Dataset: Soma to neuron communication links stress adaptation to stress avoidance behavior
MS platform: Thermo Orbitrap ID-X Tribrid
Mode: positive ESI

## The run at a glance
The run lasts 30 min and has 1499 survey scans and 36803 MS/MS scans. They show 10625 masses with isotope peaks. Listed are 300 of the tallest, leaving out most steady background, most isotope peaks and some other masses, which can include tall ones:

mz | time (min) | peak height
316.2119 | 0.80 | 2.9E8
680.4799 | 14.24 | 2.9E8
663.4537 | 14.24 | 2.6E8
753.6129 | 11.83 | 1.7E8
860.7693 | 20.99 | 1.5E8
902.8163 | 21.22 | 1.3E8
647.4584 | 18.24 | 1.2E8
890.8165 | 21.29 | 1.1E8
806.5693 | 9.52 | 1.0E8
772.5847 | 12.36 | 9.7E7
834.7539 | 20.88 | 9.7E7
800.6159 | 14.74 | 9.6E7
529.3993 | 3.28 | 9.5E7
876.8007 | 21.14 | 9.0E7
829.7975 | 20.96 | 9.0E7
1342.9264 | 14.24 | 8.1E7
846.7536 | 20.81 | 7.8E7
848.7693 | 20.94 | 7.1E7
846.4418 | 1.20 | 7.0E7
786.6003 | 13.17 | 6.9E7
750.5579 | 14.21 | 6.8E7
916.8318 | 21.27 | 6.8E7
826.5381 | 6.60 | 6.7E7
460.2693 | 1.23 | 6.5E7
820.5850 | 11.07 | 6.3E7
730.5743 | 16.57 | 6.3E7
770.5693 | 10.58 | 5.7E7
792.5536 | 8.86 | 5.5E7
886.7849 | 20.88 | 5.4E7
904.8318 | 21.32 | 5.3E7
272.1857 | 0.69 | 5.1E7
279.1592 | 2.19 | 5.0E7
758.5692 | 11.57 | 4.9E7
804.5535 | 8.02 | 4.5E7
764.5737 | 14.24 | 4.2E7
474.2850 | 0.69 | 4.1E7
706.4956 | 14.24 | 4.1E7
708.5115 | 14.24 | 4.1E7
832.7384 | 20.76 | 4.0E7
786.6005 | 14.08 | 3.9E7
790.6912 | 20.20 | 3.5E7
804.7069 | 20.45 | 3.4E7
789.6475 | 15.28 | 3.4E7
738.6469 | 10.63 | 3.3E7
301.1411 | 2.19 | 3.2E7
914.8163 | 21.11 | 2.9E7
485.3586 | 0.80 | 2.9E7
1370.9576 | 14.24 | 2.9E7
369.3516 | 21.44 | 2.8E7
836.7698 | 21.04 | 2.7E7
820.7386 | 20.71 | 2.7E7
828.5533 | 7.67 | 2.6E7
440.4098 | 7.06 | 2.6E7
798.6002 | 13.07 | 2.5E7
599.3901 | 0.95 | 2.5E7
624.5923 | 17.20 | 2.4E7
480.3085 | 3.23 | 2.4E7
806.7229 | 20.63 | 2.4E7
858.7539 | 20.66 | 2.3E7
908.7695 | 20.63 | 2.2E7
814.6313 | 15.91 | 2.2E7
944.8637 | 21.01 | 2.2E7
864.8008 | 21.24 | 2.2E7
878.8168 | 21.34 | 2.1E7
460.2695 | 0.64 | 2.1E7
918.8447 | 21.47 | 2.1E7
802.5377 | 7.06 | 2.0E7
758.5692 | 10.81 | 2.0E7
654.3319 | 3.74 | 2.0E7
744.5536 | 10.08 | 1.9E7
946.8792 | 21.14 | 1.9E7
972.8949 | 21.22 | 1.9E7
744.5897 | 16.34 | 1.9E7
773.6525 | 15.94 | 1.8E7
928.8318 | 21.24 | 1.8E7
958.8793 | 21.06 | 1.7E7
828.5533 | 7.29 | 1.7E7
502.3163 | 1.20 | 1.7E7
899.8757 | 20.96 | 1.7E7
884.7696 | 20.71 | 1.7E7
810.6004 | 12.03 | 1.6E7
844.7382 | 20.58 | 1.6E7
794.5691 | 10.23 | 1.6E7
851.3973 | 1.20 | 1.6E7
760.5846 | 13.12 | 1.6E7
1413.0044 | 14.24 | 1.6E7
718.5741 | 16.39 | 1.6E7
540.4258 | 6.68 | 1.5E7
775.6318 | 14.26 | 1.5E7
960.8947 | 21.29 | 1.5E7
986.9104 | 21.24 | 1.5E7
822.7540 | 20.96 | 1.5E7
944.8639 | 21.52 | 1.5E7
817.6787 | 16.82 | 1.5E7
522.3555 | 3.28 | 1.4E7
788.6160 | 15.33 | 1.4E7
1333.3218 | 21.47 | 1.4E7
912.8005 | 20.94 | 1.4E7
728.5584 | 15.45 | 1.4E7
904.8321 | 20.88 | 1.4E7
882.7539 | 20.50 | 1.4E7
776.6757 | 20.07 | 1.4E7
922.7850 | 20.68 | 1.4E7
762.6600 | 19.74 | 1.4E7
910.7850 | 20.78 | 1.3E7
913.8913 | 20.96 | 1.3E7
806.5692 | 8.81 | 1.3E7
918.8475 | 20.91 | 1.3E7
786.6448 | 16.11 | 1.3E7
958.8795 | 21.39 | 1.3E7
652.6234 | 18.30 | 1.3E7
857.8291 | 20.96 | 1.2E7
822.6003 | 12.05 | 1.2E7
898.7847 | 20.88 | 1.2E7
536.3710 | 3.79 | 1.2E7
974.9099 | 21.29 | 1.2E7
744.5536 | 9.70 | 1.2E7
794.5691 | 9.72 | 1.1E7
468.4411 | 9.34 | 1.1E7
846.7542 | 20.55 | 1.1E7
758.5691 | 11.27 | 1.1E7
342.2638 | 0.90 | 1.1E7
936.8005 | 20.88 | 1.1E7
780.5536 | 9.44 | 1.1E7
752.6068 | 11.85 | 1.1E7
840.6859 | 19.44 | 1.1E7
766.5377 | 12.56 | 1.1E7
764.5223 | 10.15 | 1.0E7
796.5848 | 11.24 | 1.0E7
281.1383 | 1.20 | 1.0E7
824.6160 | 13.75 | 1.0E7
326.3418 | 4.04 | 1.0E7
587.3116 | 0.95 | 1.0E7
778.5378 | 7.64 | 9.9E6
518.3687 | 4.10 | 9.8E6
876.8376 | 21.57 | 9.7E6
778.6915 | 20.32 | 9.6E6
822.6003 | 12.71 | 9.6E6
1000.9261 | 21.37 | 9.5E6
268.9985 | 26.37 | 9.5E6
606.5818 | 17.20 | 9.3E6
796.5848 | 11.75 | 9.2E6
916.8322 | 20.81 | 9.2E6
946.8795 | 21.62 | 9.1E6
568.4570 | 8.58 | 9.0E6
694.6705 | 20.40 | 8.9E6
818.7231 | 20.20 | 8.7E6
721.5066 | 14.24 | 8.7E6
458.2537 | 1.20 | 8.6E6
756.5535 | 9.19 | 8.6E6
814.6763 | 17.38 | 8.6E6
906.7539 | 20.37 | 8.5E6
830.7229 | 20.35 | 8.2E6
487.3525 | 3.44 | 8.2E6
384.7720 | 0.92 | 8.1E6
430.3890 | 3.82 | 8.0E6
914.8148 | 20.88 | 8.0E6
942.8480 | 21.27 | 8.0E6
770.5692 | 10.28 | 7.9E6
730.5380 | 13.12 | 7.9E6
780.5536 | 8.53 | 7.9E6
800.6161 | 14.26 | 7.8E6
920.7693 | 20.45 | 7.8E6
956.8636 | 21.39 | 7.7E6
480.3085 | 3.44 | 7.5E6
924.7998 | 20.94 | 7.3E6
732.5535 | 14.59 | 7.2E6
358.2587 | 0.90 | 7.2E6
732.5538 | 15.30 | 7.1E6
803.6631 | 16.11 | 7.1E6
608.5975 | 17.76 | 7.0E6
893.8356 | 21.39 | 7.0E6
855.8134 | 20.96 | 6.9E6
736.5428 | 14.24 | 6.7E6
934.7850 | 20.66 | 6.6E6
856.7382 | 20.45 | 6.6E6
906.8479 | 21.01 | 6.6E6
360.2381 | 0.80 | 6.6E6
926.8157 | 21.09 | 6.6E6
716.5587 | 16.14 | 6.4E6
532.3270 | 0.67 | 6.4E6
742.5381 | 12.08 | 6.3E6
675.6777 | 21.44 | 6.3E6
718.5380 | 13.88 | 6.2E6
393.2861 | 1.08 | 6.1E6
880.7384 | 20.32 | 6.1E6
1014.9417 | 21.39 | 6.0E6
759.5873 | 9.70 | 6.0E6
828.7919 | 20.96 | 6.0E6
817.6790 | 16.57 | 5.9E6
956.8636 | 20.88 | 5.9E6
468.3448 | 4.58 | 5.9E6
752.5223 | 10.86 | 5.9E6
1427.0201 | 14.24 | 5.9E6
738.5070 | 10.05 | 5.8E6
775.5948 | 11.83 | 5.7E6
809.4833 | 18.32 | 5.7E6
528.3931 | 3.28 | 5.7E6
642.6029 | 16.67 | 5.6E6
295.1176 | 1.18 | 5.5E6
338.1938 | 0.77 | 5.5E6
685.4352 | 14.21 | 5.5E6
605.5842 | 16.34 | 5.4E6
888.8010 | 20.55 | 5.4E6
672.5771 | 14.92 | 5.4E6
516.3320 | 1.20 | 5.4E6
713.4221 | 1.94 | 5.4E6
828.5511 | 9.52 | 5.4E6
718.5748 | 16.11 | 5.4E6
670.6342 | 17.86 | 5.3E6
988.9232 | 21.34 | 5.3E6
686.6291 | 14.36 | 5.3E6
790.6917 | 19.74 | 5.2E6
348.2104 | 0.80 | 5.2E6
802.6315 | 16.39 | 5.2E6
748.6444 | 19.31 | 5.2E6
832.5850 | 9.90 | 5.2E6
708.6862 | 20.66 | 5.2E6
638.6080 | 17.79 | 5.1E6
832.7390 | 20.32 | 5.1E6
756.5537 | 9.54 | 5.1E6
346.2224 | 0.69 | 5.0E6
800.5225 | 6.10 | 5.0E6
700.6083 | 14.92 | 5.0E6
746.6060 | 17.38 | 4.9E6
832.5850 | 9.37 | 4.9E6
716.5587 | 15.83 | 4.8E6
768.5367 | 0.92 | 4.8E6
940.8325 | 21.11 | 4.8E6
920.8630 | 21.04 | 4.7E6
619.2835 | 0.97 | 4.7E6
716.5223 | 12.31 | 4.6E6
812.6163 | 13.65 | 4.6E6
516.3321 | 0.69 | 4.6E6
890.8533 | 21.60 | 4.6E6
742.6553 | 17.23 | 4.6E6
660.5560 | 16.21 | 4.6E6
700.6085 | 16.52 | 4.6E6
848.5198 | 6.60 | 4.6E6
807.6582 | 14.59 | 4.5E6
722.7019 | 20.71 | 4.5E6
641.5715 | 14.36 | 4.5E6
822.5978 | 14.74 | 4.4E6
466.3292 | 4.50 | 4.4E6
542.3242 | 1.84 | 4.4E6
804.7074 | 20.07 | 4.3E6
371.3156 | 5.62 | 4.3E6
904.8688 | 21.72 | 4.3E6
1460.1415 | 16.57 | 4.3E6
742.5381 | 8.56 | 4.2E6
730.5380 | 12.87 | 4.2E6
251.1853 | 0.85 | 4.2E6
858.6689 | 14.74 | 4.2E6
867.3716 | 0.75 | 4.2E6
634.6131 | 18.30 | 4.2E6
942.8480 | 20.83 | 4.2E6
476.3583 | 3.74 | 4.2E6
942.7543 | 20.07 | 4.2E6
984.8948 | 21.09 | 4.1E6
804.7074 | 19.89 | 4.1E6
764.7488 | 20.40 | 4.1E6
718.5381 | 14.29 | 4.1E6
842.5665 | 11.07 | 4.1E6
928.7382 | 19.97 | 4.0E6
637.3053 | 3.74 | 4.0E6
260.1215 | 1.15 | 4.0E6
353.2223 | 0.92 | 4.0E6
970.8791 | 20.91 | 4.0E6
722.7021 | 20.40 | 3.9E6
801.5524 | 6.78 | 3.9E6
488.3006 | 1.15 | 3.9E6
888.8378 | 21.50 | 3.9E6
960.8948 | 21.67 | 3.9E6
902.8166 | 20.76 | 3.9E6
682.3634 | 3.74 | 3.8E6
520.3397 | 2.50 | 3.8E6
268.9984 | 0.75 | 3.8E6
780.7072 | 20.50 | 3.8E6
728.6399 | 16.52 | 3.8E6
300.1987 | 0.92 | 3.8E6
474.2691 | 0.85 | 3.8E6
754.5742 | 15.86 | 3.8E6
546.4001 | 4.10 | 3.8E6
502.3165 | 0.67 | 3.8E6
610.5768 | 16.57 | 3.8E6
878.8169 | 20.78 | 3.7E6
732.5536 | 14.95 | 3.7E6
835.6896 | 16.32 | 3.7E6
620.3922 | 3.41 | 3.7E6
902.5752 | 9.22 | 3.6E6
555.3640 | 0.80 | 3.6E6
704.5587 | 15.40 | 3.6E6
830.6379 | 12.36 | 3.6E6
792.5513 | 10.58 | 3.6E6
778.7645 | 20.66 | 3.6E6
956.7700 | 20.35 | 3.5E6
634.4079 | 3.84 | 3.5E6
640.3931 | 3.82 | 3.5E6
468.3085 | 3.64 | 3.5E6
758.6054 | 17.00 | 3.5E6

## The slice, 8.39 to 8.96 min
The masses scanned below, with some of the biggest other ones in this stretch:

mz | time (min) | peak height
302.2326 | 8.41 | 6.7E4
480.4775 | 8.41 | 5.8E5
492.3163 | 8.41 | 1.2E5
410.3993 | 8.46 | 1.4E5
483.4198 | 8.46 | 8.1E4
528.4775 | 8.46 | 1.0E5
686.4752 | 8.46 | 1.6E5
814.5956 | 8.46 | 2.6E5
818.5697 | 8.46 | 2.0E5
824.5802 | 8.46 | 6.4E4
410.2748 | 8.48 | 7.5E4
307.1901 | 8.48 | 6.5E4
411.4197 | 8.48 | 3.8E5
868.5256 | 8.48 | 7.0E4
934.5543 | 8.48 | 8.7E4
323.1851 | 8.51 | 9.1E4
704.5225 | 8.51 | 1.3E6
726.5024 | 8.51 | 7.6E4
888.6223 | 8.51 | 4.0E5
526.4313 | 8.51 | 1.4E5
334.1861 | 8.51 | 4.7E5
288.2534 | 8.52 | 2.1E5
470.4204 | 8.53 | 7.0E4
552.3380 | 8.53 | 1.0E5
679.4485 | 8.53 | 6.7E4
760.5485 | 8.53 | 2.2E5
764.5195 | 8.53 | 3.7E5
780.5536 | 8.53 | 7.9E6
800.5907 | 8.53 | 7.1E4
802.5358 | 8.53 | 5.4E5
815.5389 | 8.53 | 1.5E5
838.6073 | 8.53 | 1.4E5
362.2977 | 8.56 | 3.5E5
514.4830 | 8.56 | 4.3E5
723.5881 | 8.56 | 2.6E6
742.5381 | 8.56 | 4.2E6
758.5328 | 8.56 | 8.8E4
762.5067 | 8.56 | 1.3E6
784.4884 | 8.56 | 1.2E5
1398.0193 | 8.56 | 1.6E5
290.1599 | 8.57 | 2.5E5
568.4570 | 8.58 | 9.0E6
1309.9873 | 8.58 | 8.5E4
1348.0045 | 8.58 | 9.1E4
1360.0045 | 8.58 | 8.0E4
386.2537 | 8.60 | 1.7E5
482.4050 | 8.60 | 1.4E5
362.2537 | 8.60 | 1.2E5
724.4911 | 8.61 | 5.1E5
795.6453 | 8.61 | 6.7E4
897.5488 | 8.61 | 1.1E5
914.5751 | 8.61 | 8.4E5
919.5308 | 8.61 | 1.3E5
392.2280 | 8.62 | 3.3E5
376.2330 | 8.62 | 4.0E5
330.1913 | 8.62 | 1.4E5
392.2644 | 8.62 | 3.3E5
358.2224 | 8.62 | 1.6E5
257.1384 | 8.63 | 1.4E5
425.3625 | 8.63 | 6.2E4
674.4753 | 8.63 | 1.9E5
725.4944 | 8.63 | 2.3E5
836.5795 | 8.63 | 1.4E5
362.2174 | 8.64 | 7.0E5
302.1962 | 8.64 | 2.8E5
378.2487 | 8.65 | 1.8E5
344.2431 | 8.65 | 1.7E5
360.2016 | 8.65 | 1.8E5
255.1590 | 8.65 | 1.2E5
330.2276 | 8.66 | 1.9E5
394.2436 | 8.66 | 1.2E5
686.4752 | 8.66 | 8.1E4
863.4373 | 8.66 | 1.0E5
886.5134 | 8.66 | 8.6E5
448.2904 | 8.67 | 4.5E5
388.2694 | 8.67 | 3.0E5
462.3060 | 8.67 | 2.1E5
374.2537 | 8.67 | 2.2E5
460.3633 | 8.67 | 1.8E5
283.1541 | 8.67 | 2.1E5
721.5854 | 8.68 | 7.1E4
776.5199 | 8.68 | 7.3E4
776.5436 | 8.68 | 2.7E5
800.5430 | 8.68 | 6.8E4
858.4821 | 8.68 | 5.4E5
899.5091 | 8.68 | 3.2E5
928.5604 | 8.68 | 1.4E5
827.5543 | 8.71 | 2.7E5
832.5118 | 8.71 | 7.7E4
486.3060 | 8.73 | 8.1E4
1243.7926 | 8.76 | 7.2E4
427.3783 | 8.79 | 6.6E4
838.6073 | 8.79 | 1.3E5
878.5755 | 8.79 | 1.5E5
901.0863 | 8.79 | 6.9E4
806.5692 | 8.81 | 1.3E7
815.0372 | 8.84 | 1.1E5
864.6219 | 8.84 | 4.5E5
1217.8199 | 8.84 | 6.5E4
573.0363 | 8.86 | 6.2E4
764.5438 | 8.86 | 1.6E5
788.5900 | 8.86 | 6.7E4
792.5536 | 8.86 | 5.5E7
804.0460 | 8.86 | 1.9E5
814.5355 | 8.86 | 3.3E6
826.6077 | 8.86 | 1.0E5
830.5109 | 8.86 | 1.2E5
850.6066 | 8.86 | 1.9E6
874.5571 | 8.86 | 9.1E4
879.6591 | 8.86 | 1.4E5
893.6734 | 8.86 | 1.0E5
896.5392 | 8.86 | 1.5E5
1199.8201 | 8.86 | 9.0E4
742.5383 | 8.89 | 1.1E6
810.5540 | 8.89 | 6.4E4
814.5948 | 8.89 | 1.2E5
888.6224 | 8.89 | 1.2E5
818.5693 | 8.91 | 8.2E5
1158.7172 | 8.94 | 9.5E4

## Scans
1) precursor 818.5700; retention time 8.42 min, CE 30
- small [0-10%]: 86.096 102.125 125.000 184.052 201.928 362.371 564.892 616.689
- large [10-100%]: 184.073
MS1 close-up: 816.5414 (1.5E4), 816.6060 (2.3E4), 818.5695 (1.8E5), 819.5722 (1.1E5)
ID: Composition C47H81NO8P+; not identified further. Estimated probability 0.94. Likely class: Glycerophospholipids.
Peak assignments:
- 86.096 C5H12N+
- 184.073 C5H15NO4P+

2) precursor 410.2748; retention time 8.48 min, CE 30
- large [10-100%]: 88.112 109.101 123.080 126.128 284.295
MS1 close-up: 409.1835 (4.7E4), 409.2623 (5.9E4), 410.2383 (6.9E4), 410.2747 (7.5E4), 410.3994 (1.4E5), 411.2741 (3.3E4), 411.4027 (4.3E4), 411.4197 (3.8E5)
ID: By mass alone: 126.128 C8H16N+, 123.080 C8H11O+, 109.101 C8H13+, 88.112 C5H14N+. The spectrum may be mixed.

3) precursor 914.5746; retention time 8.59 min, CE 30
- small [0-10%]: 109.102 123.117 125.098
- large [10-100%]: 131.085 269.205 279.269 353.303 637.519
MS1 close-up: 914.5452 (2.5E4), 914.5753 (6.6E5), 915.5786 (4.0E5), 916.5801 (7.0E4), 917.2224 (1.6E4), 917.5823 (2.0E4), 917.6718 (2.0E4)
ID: Level 3: PI 39:6 | C48H81O13P | [M+NH4]+. Sum composition; the individual chains are not resolved.
Peak assignments:
- 109.102 C8H13+
- 123.117 C9H15+
- 131.085 C10H11+
- 279.269 C19H35O+
- 637.519 C42H69O4+

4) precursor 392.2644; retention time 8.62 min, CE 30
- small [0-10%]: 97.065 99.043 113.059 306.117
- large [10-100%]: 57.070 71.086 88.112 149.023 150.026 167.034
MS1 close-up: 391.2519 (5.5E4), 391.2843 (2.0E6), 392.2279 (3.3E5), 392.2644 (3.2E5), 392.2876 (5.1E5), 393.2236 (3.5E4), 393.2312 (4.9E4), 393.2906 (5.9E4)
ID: Best ion formula, uncertain: C19H38NO7+. Another ion of the same compound would help confirm this. Estimated probability 0.72. The spectrum may be mixed.
Peak assignments:
- 57.070 C4H9+
- 71.086 C5H11+
- 88.112 C5H14N+
- 97.065 C6H9O+
- 99.043 C5H7O2+
- 113.059 C6H9O2+
- 149.023 C8H5O3+
- 167.034 C8H7O4+

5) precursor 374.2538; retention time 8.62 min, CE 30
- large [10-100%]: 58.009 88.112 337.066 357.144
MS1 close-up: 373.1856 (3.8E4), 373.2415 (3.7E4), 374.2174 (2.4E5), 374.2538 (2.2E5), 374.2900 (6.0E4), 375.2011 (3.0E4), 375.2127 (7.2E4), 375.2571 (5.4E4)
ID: Best ion formula, uncertain: C19H36NO6+. This scan alone may not settle the call. Estimated probability 0.75. The spectrum may be mixed.
Peak assignments:
- 88.112 C5H14N+

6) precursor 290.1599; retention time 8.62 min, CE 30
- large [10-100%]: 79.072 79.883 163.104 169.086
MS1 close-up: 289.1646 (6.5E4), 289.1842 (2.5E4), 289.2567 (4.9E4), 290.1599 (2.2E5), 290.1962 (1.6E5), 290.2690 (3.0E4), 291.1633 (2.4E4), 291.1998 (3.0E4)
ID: C13H24NO6+; most likely C13H20O6 as [M+NH4]+. No structure assigned. This scan alone may not settle the call. Estimated probability 0.79. The spectrum may be mixed.
Peak assignments:
- 169.086 C9H13O3+

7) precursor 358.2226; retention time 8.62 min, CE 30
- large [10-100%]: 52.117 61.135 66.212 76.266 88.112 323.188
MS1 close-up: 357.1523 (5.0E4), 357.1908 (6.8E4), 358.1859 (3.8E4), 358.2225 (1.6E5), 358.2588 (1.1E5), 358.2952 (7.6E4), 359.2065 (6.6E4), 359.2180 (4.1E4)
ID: Best ion formula, uncertain: C18H32NO6+. Another ion of the same compound would help confirm this. Much of the strong signal is not assigned to this ion. The spectrum may be mixed.

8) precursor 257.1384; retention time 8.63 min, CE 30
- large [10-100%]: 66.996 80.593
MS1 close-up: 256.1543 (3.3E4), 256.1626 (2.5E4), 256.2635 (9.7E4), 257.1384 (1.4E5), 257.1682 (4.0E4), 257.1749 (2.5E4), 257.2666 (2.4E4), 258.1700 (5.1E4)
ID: Best ion formula, uncertain: C13H21O5+. Another ion of the same compound would help confirm this.

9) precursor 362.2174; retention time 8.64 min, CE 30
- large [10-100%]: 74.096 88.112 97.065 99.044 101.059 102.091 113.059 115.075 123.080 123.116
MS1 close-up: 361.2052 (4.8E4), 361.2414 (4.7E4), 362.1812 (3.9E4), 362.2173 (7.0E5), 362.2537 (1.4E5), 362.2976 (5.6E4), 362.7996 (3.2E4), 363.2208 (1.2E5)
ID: Best ion formula, uncertain: C17H32NO7+. Estimated probability 0.57.
Possible structures for C17H28O7 [M+NH4]+ (probability):
- Monic acid A, CC(=CC(=O)O)CC1OCC(CC2OC2C(C)C(C)O)C(O)C1O (0.18)
- CC(=CC(=O)O)C(O)C1OCC(CC=CC(C)C(C)O)C(O)C1O (0.05)
- something else (0.77)
Peak assignments:
- 74.096 C4H12N+
- 88.112 C5H14N+
- 97.065 C6H9O+
- 99.044 C5H7O2+
- 101.059 C5H9O2+
- 102.091 C5H12NO+
- 113.059 C6H9O2+
- 115.075 C6H11O2+
- 123.080 C8H11O+
- 123.116 C9H15+

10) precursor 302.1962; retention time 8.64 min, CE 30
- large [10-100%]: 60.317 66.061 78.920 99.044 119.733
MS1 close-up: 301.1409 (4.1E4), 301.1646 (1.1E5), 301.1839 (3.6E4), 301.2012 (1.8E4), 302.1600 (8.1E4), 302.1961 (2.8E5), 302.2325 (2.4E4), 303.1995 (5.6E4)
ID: Best ion formula, uncertain: C15H28NO5+. Much of the strong signal is not assigned to this ion.

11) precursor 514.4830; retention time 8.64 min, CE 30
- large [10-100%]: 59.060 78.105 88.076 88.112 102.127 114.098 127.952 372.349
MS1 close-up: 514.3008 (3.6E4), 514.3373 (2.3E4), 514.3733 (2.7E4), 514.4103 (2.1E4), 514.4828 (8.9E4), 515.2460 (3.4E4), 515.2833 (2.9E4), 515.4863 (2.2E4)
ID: Best ion formula, uncertain: C31H64NO4+. This scan alone may not settle the call. The spectrum may be mixed.

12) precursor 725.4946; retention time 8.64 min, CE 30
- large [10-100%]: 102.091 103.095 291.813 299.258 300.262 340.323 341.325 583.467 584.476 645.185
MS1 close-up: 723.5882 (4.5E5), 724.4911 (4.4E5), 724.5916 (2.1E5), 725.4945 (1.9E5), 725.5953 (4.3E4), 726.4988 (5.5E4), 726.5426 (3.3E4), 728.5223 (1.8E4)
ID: Composition C40H71NO8P+; not identified further. The selected precursor is its M+1 isotope peak.

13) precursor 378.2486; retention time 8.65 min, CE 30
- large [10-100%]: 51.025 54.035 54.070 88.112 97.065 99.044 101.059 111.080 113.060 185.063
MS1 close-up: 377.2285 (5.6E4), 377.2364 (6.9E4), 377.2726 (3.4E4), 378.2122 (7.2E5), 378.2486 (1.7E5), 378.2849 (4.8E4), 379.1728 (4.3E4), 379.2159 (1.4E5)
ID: Best ion formula, uncertain: C18H36NO7+. Estimated probability 0.77. The spectrum may be mixed.
Peak assignments:
- 88.112 C5H14N+
- 97.065 C6H9O+
- 99.044 C5H7O2+
- 101.059 C5H9O2+
- 111.080 C7H11O+
- 113.060 C6H9O2+

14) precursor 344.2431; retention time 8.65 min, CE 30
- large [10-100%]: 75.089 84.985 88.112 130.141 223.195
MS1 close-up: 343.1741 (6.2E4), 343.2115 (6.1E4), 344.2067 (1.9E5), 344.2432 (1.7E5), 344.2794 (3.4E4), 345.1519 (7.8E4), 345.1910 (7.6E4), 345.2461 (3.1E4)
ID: Best ion formula, uncertain: C18H34NO5+. The spectrum may be mixed.

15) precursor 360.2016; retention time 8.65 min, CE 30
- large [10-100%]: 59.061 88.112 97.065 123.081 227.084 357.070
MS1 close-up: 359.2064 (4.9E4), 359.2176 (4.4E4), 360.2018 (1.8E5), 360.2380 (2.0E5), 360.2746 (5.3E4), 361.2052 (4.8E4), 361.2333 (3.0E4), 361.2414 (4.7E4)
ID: Best ion formula, uncertain: C17H30NO7+. Another ion of the same compound would help confirm this. Estimated probability 0.68. The spectrum may be mixed.
Peak assignments:
- 88.112 C5H14N+
- 97.065 C6H9O+
- 123.081 C8H11O+

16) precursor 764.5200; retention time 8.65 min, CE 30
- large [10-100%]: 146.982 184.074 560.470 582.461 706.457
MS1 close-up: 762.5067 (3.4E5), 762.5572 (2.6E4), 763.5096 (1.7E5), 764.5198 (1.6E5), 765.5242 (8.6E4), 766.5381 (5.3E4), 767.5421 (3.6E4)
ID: Best ion formula, uncertain: C41H76NNaO8P+.
Peak assignments:
- 146.982 C2H5NaO4P+
- 582.461 C32H66NNaO4P+

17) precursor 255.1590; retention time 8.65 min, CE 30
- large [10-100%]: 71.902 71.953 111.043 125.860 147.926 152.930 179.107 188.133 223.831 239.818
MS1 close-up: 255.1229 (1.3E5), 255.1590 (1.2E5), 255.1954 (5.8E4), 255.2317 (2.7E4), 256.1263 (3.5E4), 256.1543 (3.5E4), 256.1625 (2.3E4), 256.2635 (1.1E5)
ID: Best ion formula, uncertain: C14H23O4+. Much of the strong signal is not assigned to this ion. The spectrum may be mixed.

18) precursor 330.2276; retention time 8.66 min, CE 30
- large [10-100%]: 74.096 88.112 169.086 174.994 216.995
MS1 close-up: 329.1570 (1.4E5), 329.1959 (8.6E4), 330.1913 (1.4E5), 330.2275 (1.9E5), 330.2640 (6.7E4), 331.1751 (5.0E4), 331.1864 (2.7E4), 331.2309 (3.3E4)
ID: Composition C17H32NO5+; not identified further. Estimated probability 0.98.
Peak assignments:
- 74.096 C4H12N+
- 88.112 C5H14N+
- 169.086 C9H13O3+

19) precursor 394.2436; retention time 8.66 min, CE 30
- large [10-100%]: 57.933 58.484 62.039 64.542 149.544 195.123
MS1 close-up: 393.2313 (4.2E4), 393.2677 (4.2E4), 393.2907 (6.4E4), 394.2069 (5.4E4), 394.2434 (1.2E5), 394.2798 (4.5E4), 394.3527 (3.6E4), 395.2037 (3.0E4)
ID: Best ion formula, uncertain: C18H36NO8+. Another ion of the same compound would help confirm this. Much of the strong signal is not assigned to this ion. The spectrum may be mixed.

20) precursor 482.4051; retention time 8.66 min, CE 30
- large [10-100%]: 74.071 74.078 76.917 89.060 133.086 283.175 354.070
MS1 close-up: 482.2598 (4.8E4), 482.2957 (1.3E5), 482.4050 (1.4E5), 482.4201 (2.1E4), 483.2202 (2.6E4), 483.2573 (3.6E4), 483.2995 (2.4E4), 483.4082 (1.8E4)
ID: C25H56NO7+; most likely C25H52O7 as [M+NH4]+. No structure assigned. Estimated probability 0.94.
Peak assignments:
- 283.175 C12H27O7+

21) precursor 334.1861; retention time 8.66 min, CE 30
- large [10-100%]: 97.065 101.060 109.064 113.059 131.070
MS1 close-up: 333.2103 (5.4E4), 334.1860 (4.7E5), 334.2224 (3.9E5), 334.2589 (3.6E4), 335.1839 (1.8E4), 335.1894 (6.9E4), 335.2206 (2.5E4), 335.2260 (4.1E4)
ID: Best ion formula, uncertain: C15H28NO7+. Estimated probability 0.89.
Peak assignments:
- 97.065 C6H9O+
- 101.060 C5H9O2+
- 109.064 C7H9O+
- 113.059 C6H9O2+
- 131.070 C6H11O3+

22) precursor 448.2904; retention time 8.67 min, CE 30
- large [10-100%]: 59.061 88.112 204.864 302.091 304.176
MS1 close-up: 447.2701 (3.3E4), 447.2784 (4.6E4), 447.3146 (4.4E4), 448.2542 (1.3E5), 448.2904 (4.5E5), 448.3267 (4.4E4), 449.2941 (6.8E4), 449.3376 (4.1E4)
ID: By mass alone: 88.112 C5H14N+, 59.061 C2H7N2+.

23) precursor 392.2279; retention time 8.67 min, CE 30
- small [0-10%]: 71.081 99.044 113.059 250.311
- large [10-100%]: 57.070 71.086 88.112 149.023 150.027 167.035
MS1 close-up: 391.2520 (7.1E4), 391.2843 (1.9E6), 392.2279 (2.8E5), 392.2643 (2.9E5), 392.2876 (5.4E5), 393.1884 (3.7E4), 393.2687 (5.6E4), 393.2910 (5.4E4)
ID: Best ion formula, uncertain: C18H34NO8+. Another ion of the same compound would help confirm this. Estimated probability 0.81. The spectrum may be mixed.
Peak assignments:
- 57.070 C4H9+
- 71.086 C5H11+
- 88.112 C5H14N+
- 99.044 C5H7O2+
- 113.059 C6H9O2+
- 149.023 C8H5O3+

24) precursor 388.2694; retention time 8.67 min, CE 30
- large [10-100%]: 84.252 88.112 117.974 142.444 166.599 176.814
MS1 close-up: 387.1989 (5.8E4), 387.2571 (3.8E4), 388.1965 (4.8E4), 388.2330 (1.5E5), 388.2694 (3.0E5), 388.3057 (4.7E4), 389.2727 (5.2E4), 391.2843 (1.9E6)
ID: Best ion formula, uncertain: C20H38NO6+. This scan alone may not settle the call. Estimated probability 0.88.
Peak assignments:
- 88.112 C5H14N+

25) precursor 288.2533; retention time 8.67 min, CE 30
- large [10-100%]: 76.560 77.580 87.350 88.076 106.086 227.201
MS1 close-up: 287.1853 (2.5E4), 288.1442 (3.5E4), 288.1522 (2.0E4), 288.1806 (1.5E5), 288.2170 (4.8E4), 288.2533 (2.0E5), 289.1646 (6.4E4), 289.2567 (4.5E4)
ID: [M+H]+ of C16H33NO3: Lauryl diethanolamide, CCCCCCCCCCCC(=O)N(CCO)CCO, or an isomer much like it. Estimated probability 0.99. The spectrum may be mixed.
Possible structures for C16H33NO3 [M+H]+ (probability):
- Lauryl diethanolamide, CCCCCCCCCCCC(=O)N(CCO)CCO (0.16)
- something else (0.84)
Peak assignments:
- 88.076 C4H10NO+
- 106.086 C4H12NO2+
- 227.201 C14H27O2+

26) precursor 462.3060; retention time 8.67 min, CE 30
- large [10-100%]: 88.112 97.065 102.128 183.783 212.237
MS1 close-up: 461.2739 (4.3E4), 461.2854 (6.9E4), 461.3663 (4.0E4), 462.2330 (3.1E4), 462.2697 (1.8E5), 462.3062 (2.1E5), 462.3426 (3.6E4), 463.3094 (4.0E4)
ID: Likely siloxane background ion. This scan alone may not settle the call. Estimated probability 0.93. The spectrum may be mixed.

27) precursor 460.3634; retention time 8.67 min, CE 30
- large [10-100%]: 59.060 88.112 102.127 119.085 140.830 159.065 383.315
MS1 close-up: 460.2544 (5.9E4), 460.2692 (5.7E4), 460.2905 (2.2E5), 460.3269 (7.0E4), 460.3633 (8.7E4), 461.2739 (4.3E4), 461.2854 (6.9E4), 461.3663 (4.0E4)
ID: Composition C25H50NO6+; not identified further. Estimated probability 0.96.
Peak assignments:
- 119.085 C9H11+
- 159.065 C7H11O4+
- 383.315 C23H43O4+

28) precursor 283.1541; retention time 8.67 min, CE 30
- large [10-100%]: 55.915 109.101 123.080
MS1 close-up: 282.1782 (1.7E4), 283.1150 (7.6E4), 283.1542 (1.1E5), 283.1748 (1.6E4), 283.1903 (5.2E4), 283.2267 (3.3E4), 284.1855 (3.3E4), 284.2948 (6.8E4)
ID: Best ion formula, uncertain: C15H23O5+. Estimated probability 0.86. The spectrum may be mixed.
Possible structures for C15H22O5 [M+H]+ (probability):
- COC(=O)C(CCC1(C)C(=O)C=CCC1C)C(=O)OC (0.18)
- something else (0.82)
Peak assignments:
- 109.101 C8H13+
- 123.080 C8H11O+

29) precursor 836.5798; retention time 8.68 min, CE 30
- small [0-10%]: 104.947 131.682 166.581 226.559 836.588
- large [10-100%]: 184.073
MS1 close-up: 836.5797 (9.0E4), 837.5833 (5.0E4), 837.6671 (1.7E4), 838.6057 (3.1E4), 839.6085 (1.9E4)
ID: Best ion formula, uncertain: C47H83NO9P+.
Peak assignments:
- 184.073 C5H15NO4P+
- 836.588 C47H83NO9P+ (precursor)

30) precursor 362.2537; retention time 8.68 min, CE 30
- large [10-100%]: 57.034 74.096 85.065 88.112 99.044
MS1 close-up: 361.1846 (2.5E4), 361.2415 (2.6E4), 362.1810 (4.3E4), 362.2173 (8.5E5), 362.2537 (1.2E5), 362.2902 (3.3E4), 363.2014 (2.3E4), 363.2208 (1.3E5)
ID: Best ion formula, uncertain: C18H36NO6+. Estimated probability 0.89. The spectrum may be mixed.
Peak assignments:
- 57.034 C3H5O+
- 74.096 C4H12N+
- 85.065 C5H9O+
- 88.112 C5H14N+
- 99.044 C5H7O2+

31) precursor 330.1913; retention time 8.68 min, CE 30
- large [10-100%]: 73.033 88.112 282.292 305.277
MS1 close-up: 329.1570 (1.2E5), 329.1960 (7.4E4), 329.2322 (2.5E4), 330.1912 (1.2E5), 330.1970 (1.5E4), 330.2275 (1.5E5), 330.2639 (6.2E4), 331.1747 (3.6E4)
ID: Best ion formula, uncertain: C16H28NO6+. This scan alone may not settle the call. Much of the strong signal is not assigned to this ion. The spectrum may be mixed.

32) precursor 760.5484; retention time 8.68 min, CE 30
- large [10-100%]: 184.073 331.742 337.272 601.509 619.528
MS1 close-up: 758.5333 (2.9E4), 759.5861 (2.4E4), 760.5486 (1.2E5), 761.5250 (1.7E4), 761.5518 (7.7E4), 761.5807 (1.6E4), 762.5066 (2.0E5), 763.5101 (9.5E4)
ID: Best ion formula, uncertain: C41H79NO9P+. Estimated probability 0.85.
Peak assignments:
- 184.073 C5H15NO4P+
- 337.272 C21H37O3+
- 619.528 C39H71O5+

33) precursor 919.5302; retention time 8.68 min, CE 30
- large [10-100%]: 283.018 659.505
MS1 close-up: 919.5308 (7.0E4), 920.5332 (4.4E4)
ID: Comes out with scan 3, and the two masses fit one molecule, C48H81O13P, as [M+NH4]+ there and [M+Na]+ here. A weak lead: PI 39:6, C48H81O13P, [M+Na]+. Estimated probability 0.65.
Peak assignments:
- 283.018 C6H13NaO9P+
- 659.505 C35H72NaO9+

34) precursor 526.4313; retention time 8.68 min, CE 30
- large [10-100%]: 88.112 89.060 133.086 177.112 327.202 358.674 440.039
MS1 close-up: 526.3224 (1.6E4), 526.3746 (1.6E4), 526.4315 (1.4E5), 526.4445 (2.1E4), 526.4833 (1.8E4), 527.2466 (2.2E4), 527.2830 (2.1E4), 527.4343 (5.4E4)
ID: Composition C27H60NO8+; not identified further. Estimated probability 0.99.
Peak assignments:
- 327.202 C14H31O8+

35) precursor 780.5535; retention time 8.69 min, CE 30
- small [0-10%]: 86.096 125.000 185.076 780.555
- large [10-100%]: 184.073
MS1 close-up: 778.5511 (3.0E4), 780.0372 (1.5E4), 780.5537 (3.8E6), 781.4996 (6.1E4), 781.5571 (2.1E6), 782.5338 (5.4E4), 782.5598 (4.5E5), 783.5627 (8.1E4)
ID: C44H79NO8P+; most likely C44H78NO8P as [M+H]+. No structure assigned. Estimated probability 1.00.
Peak assignments:
- 184.073 C5H15NO4P+
- 780.555 C44H79NO8P+ (precursor)

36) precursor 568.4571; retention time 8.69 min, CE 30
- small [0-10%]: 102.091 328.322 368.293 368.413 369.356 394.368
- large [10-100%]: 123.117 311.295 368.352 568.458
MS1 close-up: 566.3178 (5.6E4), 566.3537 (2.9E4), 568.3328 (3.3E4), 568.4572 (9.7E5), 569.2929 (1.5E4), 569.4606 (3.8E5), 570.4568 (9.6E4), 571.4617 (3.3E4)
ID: Best ion formula, uncertain: C33H62NO6+. Estimated probability 0.85.
Peak assignments:
- 102.091 C5H12NO+
- 123.117 C9H15+
- 311.295 C20H39O2+
- 368.352 C23H46NO2+
- 394.368 C25H48NO2+
- 568.458 C33H62NO6+ (precursor)

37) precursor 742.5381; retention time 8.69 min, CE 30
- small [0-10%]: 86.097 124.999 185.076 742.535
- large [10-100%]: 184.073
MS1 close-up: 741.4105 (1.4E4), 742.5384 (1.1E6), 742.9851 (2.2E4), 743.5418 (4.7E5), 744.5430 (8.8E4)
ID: C41H77NO8P+; most likely C41H76NO8P as [M+H]+. No structure assigned. Estimated probability 0.95.
Peak assignments:
- 184.073 C5H15NO4P+
- 742.535 C41H77NO8P+ (precursor)

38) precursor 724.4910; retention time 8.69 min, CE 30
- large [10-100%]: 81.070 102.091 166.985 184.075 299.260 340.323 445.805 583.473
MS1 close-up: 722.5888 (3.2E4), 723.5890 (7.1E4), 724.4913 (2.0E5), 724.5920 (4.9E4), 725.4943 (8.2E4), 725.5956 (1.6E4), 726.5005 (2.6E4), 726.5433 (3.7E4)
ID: Composition C40H71NO8P+; not identified further. Estimated probability 0.96.
Peak assignments:
- 81.070 C6H9+
- 102.091 C5H12NO+
- 184.075 C12H10NO+
- 299.260 C21H33N+•
- 583.473 C38H63O4+

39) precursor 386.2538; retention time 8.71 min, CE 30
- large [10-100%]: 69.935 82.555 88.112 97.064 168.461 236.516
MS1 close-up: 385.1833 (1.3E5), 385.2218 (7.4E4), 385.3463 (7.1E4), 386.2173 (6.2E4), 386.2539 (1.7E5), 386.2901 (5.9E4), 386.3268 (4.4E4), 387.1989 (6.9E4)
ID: Best ion formula, uncertain: C20H36NO6+. This scan alone may not settle the call. Estimated probability 0.83. The spectrum may be mixed.
Peak assignments:
- 88.112 C5H14N+
- 97.064 C6H9O+

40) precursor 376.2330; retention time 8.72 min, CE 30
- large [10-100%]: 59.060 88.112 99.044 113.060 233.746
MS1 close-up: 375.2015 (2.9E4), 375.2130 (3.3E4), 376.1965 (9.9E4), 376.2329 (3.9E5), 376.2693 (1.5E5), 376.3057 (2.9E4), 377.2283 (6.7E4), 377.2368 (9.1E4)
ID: Best ion formula, uncertain: C18H34NO7+. This scan alone may not settle the call. Estimated probability 0.83.
Peak assignments:
- 88.112 C5H14N+
- 99.044 C5H7O2+
- 113.060 C6H9O2+

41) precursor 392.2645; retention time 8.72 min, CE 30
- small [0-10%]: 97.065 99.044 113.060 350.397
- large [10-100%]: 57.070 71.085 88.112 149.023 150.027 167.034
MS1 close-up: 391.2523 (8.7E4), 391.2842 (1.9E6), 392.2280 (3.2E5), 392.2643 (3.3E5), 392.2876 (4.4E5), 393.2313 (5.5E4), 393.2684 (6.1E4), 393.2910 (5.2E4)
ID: Best ion formula, uncertain: C19H38NO7+. Another ion of the same compound would help confirm this. Estimated probability 0.66. The spectrum may be mixed.
Peak assignments:
- 57.070 C4H9+
- 71.085 C5H11+
- 88.112 C5H14N+
- 97.065 C6H9O+
- 99.044 C5H7O2+
- 113.060 C6H9O2+
- 149.023 C8H5O3+
- 167.034 C8H7O4+

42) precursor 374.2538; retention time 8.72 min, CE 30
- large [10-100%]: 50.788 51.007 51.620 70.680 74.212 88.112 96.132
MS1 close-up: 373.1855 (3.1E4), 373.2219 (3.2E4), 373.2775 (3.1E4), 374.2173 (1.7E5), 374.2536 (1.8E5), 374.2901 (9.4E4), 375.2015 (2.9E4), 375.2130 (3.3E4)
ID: Best ion formula, uncertain: C19H36NO6+. This scan alone may not settle the call. Much of the strong signal is not assigned to this ion. The spectrum may be mixed.

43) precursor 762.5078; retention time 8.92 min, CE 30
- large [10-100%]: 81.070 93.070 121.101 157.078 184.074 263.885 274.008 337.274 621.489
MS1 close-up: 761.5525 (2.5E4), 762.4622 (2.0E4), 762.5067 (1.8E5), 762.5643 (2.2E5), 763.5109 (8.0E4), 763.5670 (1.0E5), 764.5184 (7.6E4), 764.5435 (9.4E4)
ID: Composition C43H73NO8P+; not identified further. Estimated probability 0.99.
Peak assignments:
- 81.070 C6H9+
- 93.070 C7H9+
- 121.101 C9H13+
- 184.074 C5H15NO4P+
- 337.274 C21H37O3+
- 621.489 C37H68NO4P+•

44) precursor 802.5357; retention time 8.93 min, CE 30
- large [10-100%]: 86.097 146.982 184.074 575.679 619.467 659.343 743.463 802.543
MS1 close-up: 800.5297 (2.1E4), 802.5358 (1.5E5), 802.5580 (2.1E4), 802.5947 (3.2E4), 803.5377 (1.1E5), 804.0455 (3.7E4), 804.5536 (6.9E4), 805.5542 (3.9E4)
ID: This mass peaks at the same time as that of scan 35, and together they fit one molecule, C44H78NO8P, as [M+H]+ there and [M+Na]+ here. That would make the ion C44H78NNaO8P+.
Peak assignments:
- 86.097 C5H12N+
- 146.982 C2H5NaO4P+
- 743.463 C41H69NaO8P+
- 802.543 C44H78NNaO8P+ (precursor)

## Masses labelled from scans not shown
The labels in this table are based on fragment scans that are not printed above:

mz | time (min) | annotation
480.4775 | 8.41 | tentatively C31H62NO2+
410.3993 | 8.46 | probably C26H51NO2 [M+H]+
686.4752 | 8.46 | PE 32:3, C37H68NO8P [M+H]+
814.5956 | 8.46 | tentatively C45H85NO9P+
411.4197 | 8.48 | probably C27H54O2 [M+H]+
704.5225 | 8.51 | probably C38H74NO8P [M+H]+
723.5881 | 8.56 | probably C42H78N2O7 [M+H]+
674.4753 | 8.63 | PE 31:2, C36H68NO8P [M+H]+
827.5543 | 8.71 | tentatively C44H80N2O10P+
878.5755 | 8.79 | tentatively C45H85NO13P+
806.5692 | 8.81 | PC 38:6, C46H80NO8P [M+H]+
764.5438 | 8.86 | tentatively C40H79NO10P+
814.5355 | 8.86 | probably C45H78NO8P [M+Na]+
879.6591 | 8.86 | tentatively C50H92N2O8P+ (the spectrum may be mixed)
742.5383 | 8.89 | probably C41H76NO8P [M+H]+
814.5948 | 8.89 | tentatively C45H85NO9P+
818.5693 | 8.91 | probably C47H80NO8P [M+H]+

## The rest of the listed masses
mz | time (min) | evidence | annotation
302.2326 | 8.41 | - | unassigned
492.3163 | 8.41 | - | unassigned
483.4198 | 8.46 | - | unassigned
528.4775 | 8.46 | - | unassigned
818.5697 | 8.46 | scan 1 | C47H81NO8P+
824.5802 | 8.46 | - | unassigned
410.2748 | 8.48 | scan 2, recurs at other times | unassigned (perhaps background, or a peak's tail)
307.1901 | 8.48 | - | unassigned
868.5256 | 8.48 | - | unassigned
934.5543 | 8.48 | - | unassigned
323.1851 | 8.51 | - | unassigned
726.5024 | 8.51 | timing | probably [M+Na]+ of the molecule that gives 704.5225 (C38H74NO8P)
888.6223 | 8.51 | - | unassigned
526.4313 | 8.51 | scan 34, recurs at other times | C27H60NO8+ (perhaps background, or a peak's tail)
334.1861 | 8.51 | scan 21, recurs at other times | tentatively C15H28NO7+ (perhaps background, or a peak's tail)
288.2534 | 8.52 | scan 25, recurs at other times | Lauryl diethanolamide or an isomer, C16H33NO3 [M+H]+ (the spectrum may be mixed), usually a lab contaminant (perhaps background, or a peak's tail)
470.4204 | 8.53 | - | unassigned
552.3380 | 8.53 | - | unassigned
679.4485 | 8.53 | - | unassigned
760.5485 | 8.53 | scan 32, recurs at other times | tentatively C41H79NO9P+ (perhaps background, or a peak's tail)
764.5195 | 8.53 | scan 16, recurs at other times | tentatively C41H76NNaO8P+ (perhaps background, or a peak's tail)
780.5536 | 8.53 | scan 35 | probably C44H78NO8P [M+H]+
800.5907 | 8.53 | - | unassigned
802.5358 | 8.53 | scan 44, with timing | probably [M+Na]+ of the molecule that gives 780.5536 (C44H78NO8P)
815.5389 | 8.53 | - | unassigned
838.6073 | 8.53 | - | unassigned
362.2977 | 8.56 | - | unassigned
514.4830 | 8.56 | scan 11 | tentatively C31H64NO4+ (the spectrum may be mixed)
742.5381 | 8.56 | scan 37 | probably C41H76NO8P [M+H]+
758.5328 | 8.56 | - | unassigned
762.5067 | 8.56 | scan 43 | C43H73NO8P+
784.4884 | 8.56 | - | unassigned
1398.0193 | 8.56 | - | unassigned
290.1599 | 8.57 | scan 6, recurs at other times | probably C13H20O6 [M+NH4]+ (the spectrum may be mixed) (perhaps background, or a peak's tail)
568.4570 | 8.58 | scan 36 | tentatively C33H62NO6+
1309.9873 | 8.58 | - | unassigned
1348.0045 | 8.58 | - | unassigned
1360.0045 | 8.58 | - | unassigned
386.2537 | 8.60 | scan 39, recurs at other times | tentatively C20H36NO6+ (the spectrum may be mixed) (perhaps background, or a peak's tail)
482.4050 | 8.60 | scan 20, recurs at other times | probably C25H52O7 [M+NH4]+ (perhaps background, or a peak's tail)
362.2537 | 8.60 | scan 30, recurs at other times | tentatively C18H36NO6+ (the spectrum may be mixed) (perhaps background, or a peak's tail)
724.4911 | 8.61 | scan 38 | C40H71NO8P+
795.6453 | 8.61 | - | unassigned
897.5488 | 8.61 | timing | probably [M+H]+ of the molecule that gives 914.5751 (PI 39:6)
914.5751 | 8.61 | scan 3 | PI 39:6, C48H81O13P [M+NH4]+
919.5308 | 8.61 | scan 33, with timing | probably [M+Na]+ of the molecule that gives 914.5751 (PI 39:6)
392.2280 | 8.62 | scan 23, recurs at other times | tentatively C18H34NO8+ (the spectrum may be mixed) (perhaps background, or a peak's tail)
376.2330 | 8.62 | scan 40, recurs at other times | tentatively C18H34NO7+ (perhaps background, or a peak's tail)
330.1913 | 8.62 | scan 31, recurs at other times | tentatively C16H28NO6+ (the spectrum may be mixed) (perhaps background, or a peak's tail)
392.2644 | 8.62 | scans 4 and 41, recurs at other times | tentatively C19H38NO7+ (the spectrum may be mixed) (perhaps background, or a peak's tail)
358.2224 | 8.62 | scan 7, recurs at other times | tentatively C18H32NO6+ (the spectrum may be mixed) (perhaps background, or a peak's tail)
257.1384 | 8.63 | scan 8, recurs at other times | tentatively C13H21O5+ (perhaps background, or a peak's tail)
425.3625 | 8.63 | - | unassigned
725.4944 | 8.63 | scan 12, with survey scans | probably an isotope peak of 724.4911
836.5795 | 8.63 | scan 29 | tentatively C47H83NO9P+
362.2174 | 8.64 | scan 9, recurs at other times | tentatively C17H32NO7+ (perhaps background, or a peak's tail)
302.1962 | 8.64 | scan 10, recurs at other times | tentatively C15H28NO5+ (the spectrum may be mixed) (perhaps background, or a peak's tail)
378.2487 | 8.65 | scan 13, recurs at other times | tentatively C18H36NO7+ (the spectrum may be mixed) (perhaps background, or a peak's tail)
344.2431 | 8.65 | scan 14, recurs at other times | tentatively C18H34NO5+ (the spectrum may be mixed) (perhaps background, or a peak's tail)
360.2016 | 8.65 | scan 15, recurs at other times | tentatively C17H30NO7+ (the spectrum may be mixed) (perhaps background, or a peak's tail)
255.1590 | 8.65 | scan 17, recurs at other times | tentatively C14H23O4+ (the spectrum may be mixed) (perhaps background, or a peak's tail)
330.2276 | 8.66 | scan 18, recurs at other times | C17H32NO5+ (perhaps background, or a peak's tail)
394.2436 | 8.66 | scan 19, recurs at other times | tentatively C18H36NO8+ (the spectrum may be mixed) (perhaps background, or a peak's tail)
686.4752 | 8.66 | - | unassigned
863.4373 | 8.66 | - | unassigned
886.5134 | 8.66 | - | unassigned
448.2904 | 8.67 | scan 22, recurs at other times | unassigned (perhaps background, or a peak's tail)
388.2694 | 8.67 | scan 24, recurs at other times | tentatively C20H38NO6+ (perhaps background, or a peak's tail)
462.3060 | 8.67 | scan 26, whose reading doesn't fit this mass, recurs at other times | unassigned (perhaps background, or a peak's tail)
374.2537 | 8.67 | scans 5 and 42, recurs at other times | tentatively C19H36NO6+ (the spectrum may be mixed) (perhaps background, or a peak's tail)
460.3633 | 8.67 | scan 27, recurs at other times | C25H50NO6+ (perhaps background, or a peak's tail)
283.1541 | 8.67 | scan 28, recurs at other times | tentatively C15H23O5+ (the spectrum may be mixed) (perhaps background, or a peak's tail)
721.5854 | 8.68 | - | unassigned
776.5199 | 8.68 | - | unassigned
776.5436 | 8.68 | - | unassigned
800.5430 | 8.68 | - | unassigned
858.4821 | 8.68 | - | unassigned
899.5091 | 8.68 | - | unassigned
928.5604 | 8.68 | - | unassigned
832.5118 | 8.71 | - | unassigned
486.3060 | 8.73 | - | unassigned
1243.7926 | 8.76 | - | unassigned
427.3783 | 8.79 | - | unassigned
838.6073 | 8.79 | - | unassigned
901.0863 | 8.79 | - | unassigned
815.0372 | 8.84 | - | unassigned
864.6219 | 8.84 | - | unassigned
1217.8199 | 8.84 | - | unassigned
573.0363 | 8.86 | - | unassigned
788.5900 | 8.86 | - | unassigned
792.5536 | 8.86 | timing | probably [M+H]+ of the molecule that gives 814.5355 (C45H78NO8P)
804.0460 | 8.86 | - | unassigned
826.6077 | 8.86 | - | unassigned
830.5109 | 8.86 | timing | probably [M+K]+ of the molecule that gives 814.5355 (C45H78NO8P)
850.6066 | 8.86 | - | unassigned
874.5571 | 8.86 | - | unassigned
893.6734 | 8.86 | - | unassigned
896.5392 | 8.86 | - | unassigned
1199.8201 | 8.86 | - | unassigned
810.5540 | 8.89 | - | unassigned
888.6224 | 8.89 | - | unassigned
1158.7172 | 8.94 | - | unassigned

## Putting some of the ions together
- At 8.51 min, 2 masses probably come from one molecule, C38H74NO8P: 704.5225 [M+H]+ and 726.5024 [M+Na]+.
- At 8.53 min, 2 masses probably come from one molecule, C44H78NO8P: 780.5536 [M+H]+ and 802.5358 [M+Na]+.
- At 8.61 min, 3 masses probably come from one molecule, PI 39:6 (C48H81O13P): 914.5751 [M+NH4]+, 897.5488 [M+H]+ and 919.5308 [M+Na]+.
- At 8.86 min, 3 masses probably come from one molecule, C45H78NO8P: 814.5355 [M+Na]+, 792.5536 [M+H]+ and 830.5109 [M+K]+.